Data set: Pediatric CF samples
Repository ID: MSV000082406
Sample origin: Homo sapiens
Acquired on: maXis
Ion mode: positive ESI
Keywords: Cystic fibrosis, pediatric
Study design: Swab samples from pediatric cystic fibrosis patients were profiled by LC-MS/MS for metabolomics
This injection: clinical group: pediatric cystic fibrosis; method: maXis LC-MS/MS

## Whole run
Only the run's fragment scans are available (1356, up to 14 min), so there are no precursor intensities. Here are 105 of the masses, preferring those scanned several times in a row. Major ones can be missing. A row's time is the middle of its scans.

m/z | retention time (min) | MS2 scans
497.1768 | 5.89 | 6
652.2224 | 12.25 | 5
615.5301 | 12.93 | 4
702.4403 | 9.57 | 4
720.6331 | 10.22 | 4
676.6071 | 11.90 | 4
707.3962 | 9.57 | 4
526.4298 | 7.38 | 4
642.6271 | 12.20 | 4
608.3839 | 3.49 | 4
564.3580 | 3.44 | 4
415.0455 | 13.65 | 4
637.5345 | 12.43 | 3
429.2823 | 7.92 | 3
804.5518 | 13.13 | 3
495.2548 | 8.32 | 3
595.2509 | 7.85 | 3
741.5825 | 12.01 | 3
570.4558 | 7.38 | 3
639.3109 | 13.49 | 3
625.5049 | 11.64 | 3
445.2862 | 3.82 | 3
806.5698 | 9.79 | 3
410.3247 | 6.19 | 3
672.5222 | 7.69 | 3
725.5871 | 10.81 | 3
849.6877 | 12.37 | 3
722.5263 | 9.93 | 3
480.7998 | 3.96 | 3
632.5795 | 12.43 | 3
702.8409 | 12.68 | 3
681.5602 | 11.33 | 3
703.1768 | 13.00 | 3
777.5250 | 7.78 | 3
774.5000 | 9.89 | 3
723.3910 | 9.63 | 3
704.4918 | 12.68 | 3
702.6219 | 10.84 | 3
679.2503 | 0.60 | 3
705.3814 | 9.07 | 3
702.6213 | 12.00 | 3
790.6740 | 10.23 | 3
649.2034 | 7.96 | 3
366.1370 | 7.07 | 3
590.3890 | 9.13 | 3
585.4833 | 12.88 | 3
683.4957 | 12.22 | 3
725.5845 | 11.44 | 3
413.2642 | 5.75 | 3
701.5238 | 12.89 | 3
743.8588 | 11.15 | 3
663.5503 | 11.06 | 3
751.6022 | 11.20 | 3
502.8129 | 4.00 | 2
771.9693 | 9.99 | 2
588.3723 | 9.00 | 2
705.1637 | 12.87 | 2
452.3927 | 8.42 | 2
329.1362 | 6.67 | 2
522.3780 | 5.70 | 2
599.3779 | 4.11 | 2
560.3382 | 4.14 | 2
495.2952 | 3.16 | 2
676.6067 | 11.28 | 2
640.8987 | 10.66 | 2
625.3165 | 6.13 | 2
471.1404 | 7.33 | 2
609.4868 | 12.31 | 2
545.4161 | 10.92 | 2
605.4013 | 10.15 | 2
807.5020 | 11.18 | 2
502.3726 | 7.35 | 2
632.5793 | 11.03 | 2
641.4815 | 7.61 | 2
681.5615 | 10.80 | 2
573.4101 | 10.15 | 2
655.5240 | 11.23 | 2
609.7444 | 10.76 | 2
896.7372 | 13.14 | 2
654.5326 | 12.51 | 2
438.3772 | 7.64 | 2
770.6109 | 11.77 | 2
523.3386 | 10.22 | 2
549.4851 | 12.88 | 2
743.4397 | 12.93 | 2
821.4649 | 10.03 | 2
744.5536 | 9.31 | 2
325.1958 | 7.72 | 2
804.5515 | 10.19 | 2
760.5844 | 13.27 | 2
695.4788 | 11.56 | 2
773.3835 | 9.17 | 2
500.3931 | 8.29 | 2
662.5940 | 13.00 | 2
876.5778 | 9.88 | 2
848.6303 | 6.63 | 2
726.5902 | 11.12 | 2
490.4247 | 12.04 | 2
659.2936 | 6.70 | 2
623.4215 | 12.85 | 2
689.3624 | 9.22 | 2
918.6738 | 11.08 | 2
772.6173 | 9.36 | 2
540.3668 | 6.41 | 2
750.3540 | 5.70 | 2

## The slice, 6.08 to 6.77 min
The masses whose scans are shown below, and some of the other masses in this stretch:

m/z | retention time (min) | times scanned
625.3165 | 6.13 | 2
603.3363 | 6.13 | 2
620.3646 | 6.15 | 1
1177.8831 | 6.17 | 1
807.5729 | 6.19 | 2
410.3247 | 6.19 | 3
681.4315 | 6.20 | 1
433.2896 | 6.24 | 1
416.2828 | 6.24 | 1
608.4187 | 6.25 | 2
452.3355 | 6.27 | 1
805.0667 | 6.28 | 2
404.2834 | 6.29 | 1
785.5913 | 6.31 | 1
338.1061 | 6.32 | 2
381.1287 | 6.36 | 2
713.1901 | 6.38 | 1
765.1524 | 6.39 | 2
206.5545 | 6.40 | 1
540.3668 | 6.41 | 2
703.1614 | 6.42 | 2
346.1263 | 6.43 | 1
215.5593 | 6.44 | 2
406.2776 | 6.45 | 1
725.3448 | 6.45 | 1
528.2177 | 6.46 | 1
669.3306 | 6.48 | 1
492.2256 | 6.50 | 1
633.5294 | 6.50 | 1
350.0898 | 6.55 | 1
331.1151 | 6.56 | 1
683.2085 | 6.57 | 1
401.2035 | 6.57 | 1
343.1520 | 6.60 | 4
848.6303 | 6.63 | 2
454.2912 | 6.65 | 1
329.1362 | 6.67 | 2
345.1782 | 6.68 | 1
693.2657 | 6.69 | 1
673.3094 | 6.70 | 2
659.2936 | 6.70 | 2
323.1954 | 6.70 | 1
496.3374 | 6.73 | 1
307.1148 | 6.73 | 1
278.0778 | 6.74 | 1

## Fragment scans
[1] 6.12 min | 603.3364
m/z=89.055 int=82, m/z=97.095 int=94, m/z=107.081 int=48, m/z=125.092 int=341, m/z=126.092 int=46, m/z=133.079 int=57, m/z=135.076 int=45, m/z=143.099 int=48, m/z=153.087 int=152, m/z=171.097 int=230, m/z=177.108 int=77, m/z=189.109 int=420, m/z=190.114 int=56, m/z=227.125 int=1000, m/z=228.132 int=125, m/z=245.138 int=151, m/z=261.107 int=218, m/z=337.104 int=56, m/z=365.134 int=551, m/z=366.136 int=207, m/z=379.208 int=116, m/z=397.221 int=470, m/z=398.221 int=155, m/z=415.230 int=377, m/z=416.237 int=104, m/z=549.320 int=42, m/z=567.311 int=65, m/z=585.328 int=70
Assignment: Best ion formula, uncertain: C30H51O12+. A better scan would help confirm this. Much of the strong signal is not assigned to this ion.

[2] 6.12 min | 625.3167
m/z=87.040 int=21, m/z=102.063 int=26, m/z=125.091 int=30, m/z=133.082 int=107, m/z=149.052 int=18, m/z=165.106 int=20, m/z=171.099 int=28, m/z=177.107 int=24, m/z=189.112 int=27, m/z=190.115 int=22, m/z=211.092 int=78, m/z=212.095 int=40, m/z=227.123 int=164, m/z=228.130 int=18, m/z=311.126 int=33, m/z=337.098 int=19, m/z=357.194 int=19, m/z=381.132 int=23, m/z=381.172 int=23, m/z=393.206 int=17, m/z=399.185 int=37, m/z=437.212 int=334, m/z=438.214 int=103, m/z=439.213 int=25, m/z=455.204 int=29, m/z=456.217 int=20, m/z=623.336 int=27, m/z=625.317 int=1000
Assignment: Best ion formula, uncertain: C30H50NaO12+.
Annotated peaks: m/z 171.099 C7H16NaO3+; m/z 189.112 C9H17O4+; m/z 211.092 C9H16NaO4+; m/z 393.206 C16H34NaO9+; m/z 399.185 C16H31O11+; m/z 437.212 C21H34NaO8+; m/z 625.317 C30H50NaO12+ precursor

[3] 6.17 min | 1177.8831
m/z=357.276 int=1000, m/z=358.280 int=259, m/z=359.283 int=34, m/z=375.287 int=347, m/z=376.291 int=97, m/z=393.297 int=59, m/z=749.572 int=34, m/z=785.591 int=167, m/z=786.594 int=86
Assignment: Best ion formula, uncertain: C71H122N2O9P+. A better scan would help confirm this. (p = 0.79).
Annotated peaks: m/z 357.276 C24H37O2+; m/z 375.287 C24H39O3+; m/z 393.297 C24H41O4+

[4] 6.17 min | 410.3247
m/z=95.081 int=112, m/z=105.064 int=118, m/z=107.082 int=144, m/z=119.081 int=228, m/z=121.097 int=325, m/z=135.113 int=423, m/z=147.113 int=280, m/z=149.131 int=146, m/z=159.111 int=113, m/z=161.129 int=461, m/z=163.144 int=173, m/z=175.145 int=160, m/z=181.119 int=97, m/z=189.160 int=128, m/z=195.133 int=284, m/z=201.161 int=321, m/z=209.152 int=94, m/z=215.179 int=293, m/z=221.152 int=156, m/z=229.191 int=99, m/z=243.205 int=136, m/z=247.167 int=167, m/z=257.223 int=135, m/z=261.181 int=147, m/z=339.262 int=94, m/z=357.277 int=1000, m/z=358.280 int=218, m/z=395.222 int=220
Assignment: The ion is C24H44NO4+. A better scan would help confirm this. Much of the strong signal is not assigned to this ion.

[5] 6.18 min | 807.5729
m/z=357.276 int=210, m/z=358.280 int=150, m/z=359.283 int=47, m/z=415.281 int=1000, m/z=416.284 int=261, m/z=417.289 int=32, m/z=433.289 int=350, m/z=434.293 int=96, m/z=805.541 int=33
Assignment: The ion is C48H80NaO8+. (p = 0.97).
Annotated peaks: m/z 357.276 C22H38NaO2+; m/z 415.281 C24H40NaO4+

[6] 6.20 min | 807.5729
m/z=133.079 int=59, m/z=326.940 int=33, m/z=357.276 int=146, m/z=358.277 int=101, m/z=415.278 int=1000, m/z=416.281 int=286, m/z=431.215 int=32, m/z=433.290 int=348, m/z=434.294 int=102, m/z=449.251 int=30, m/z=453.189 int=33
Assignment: The ion is C48H80NaO8+. A better scan would help confirm this.

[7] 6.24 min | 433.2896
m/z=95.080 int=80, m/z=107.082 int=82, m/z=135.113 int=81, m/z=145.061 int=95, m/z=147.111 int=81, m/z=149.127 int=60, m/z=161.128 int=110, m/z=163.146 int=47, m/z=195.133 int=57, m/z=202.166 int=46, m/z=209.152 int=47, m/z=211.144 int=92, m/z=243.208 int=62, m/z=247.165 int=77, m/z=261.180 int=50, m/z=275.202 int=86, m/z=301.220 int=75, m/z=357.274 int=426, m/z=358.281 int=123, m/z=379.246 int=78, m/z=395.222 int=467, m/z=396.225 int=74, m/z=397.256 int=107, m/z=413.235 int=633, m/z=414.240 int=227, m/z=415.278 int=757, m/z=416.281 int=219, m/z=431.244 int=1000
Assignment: Precursor loses H2O to 415.278. Fragments with one fitting formula: 135.113 C5H15N2O2+.

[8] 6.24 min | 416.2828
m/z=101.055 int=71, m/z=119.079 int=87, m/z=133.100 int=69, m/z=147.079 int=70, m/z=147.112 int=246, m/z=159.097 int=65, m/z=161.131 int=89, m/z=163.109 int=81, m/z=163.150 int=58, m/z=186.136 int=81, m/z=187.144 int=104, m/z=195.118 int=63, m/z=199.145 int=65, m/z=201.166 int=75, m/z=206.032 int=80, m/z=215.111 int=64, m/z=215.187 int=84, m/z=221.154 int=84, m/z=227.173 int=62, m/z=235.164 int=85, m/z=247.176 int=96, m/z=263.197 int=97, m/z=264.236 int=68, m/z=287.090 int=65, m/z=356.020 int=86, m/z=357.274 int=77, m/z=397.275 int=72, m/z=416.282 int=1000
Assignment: Fragments with one fitting formula: 147.112 C6H15N2O2+, 133.100 C10H13+.

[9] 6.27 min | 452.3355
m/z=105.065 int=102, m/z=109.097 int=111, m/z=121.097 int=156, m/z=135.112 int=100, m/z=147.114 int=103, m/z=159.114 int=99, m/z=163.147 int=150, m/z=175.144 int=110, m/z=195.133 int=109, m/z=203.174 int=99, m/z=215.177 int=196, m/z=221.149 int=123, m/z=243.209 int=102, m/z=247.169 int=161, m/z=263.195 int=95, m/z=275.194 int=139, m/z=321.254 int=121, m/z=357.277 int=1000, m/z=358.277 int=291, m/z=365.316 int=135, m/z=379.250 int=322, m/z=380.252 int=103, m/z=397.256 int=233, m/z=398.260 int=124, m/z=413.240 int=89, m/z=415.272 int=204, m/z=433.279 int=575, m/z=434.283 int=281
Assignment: [M+NH4]+ of C26H42O5; a weak lead is CC(=O)OC1CCC2(C)C(CCC3C2CC(O)C2(C)C(C(C)CCC(=O)O)CCC32)C1 or something close to it. Much of the strong signal is not assigned to this ion.

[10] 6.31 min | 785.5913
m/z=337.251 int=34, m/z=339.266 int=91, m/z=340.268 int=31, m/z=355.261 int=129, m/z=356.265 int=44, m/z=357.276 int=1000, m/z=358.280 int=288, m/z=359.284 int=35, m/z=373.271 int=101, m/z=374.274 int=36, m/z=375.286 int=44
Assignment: The ion is C48H81O8+. (p = 1.00). Likely class: Steroids and steroid derivatives.
Annotated peaks: m/z 339.266 C24H35O+; m/z 355.261 C24H35O2+; m/z 357.276 C24H37O2+; m/z 373.271 C24H37O3+; m/z 375.286 C24H39O3+

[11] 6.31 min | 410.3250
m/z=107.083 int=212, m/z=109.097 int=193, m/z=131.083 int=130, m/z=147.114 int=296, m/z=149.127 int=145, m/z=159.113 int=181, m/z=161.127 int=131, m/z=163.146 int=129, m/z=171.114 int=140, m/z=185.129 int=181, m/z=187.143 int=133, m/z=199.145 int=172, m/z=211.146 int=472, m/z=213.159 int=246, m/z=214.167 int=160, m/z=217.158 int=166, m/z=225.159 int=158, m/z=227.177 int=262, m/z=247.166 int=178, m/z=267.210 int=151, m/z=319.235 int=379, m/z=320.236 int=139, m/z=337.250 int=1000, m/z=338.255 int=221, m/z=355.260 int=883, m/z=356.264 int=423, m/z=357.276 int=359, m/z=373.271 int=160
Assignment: The ion is C24H44NO4+. A better scan would help confirm this. Much of the strong signal is not assigned to this ion.

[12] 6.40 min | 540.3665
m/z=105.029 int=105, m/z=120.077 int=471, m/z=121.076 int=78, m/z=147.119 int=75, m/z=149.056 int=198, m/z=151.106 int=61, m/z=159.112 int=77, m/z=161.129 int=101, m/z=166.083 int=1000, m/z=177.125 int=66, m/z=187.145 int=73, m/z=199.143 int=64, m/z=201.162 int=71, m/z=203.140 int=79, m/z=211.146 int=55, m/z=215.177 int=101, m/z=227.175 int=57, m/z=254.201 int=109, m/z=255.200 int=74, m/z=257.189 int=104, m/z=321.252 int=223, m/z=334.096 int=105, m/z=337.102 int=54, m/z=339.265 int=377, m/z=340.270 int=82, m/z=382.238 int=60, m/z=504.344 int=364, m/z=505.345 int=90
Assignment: [M+H]+ of C33H49NO5; a weak lead is Phenylalanine conjugated chenodeoxycholic acid, CC(CCC(=O)NC(Cc1ccccc1)C(=O)O)C1CCC2C3C(O)CC4CC(O)CCC4(C)C3CCC12C or something close to it. A better scan would help confirm this. (p = 0.54).
Structure candidates for C33H49NO5 [M+H]+, most likely first: 29% Phenylalanine conjugated chenodeoxycholic acid, CC(CCC(=O)NC(Cc1ccccc1)C(=O)O)C1CCC2C3C(O)CC4CC(O)CCC4(C)C3CCC12C; 7% Phe-DCA, CC(CCC(=O)NC(Cc1ccccc1)C(=O)O)C1CCC2C3CCC4CC(O)CCC4(C)C3CC(O)C12C; 64% something else
Annotated peaks: m/z 201.162 C15H21+; m/z 254.201 C19H26+•; m/z 257.189 C18H25O+; m/z 382.238 C24H32NO3+; m/z 504.344 C33H46NO3+

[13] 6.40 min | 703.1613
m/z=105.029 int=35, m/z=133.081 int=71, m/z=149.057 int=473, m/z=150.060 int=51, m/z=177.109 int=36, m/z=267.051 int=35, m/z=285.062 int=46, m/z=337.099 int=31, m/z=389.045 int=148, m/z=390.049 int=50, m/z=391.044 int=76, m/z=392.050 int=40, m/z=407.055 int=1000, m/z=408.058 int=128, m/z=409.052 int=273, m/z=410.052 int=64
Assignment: Best formula C39H20F2N8O4 as [M+H]+; not identified further.

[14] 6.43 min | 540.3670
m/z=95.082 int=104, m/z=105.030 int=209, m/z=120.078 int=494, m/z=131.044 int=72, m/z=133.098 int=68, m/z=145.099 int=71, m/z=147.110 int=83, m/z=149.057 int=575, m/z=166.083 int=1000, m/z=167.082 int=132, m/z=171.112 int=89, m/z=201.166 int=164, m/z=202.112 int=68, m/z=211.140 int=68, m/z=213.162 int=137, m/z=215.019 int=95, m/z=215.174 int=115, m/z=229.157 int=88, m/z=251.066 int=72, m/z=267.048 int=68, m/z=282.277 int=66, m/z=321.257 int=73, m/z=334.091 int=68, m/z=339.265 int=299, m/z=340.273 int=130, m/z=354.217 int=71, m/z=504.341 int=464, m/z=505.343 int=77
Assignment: The ion is C33H50NO5+.

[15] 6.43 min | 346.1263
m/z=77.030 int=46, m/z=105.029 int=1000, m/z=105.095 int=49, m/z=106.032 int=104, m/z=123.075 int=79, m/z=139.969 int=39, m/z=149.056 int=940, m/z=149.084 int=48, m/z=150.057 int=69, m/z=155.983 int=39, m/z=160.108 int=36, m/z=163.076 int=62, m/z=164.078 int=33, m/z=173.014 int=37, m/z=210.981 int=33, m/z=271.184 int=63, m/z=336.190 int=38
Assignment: Best ion formula, uncertain: C18H20NO6+. A better scan would help confirm this. Much of the strong signal is not assigned to this ion.

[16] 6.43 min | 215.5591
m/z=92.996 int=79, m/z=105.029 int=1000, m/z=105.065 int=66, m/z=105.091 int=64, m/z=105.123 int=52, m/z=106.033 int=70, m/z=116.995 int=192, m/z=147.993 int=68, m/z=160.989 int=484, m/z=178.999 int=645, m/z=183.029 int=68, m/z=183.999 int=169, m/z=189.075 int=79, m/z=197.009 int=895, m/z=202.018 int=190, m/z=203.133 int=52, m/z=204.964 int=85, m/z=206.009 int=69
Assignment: No confident match or formula.

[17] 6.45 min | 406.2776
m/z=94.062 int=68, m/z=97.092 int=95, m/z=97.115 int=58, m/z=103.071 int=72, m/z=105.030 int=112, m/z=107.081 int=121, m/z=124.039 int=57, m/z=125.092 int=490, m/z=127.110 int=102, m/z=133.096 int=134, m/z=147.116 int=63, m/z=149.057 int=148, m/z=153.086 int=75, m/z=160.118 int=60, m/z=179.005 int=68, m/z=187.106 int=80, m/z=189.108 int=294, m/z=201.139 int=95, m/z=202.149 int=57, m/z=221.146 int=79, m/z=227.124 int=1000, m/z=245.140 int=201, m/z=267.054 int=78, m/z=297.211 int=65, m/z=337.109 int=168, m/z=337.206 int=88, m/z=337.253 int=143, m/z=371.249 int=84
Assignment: Best ion formula, uncertain: C20H40NO7+. A better scan would help confirm this. Much of the strong signal is not assigned to this ion.

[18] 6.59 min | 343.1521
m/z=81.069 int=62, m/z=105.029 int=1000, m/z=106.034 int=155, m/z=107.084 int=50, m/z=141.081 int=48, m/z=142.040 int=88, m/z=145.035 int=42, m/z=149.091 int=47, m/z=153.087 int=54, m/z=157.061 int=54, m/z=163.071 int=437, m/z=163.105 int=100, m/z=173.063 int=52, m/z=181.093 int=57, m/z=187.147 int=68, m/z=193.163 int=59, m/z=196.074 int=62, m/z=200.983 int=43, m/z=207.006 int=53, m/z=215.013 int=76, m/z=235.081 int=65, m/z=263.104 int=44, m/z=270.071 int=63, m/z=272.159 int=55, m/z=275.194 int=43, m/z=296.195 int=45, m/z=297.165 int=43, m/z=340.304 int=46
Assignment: Best ion formula, uncertain: C20H23O5+. Much of the strong signal is not assigned to this ion.

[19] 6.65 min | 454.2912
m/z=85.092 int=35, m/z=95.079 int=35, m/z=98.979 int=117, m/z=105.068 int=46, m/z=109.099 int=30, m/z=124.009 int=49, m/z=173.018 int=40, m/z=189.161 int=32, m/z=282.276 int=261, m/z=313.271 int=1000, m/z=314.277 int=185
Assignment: [M+H]+ of LPE 16:0, C21H44NO7P (rule-based lipid annotation).
Annotated peaks: m/z 313.271 C19H37O3+

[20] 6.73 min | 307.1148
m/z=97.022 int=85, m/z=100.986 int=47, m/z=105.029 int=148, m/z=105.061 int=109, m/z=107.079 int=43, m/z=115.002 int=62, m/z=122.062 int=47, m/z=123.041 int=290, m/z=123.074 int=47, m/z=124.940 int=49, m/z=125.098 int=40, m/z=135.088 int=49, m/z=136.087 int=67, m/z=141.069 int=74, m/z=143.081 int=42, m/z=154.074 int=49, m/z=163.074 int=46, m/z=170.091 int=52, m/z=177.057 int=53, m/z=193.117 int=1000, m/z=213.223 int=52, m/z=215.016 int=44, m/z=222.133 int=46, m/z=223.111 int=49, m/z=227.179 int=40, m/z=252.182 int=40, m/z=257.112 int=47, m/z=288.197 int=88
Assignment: Best ion formula, uncertain: C16H19O6+. A better scan would help confirm this. Much of the strong signal is not assigned to this ion.

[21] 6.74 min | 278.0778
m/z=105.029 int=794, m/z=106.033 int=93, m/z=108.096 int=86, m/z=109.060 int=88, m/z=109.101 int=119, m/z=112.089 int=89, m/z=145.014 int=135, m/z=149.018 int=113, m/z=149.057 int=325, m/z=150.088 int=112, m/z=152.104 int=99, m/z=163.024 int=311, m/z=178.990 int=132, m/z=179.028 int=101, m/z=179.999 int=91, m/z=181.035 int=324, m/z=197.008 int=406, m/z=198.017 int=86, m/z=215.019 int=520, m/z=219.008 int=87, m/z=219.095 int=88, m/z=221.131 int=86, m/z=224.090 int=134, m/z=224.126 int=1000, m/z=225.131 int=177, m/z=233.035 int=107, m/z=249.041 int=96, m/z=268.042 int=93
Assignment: Fragments with one fitting formula: 109.101 C8H13+.

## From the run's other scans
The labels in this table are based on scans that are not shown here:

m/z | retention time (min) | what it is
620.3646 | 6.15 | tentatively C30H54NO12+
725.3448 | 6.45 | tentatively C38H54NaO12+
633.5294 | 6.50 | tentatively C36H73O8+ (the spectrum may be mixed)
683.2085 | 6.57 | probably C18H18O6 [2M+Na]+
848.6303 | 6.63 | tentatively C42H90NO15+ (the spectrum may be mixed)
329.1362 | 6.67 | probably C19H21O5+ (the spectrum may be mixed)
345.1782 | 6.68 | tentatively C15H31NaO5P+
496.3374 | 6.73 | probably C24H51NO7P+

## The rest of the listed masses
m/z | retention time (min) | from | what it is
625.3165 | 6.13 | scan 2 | tentatively C30H50NaO12+
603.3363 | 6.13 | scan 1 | tentatively C30H51O12+ (the spectrum may be mixed)
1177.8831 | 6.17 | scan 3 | tentatively C71H122N2O9P+
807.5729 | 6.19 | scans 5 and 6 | C48H80NaO8+
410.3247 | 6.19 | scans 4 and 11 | probably C24H44NO4+ (the spectrum may be mixed)
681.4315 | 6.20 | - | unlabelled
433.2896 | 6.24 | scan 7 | unlabelled
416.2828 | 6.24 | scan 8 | unlabelled
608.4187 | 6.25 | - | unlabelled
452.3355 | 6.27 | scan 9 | tentatively CC(=O)OC1CCC2(C)C(CCC3C2CC(O)C2(C)C(C(C)CCC(=O)O)CCC32)C1 or an isomer, C26H42O5 [M+NH4]+ (the spectrum may be mixed)
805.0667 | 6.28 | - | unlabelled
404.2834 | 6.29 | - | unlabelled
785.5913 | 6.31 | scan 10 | C48H81O8+
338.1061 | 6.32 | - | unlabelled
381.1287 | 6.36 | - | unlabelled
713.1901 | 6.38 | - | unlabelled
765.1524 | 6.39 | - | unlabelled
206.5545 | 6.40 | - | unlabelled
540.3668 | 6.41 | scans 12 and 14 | tentatively Phenylalanine conjugated chenodeoxycholic acid or an isomer, C33H49NO5 [M+H]+
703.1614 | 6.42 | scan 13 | probably C39H20F2N8O4 [M+H]+
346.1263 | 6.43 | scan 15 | tentatively C18H20NO6+ (the spectrum may be mixed)
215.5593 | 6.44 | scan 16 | unlabelled
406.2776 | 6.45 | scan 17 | tentatively C20H40NO7+ (the spectrum may be mixed)
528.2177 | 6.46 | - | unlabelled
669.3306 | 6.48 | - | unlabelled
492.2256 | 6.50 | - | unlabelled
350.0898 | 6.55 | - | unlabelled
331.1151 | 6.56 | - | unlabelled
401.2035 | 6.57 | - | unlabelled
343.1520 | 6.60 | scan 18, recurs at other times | tentatively C20H23O5+ (the spectrum may be mixed) (perhaps background, or a peak's tail)
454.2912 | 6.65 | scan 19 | LPE 16:0, C21H44NO7P [M+H]+
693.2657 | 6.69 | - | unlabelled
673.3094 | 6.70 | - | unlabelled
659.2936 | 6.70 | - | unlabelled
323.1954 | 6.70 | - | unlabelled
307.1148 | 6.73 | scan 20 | tentatively C16H19O6+ (the spectrum may be mixed)
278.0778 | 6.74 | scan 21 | unlabelled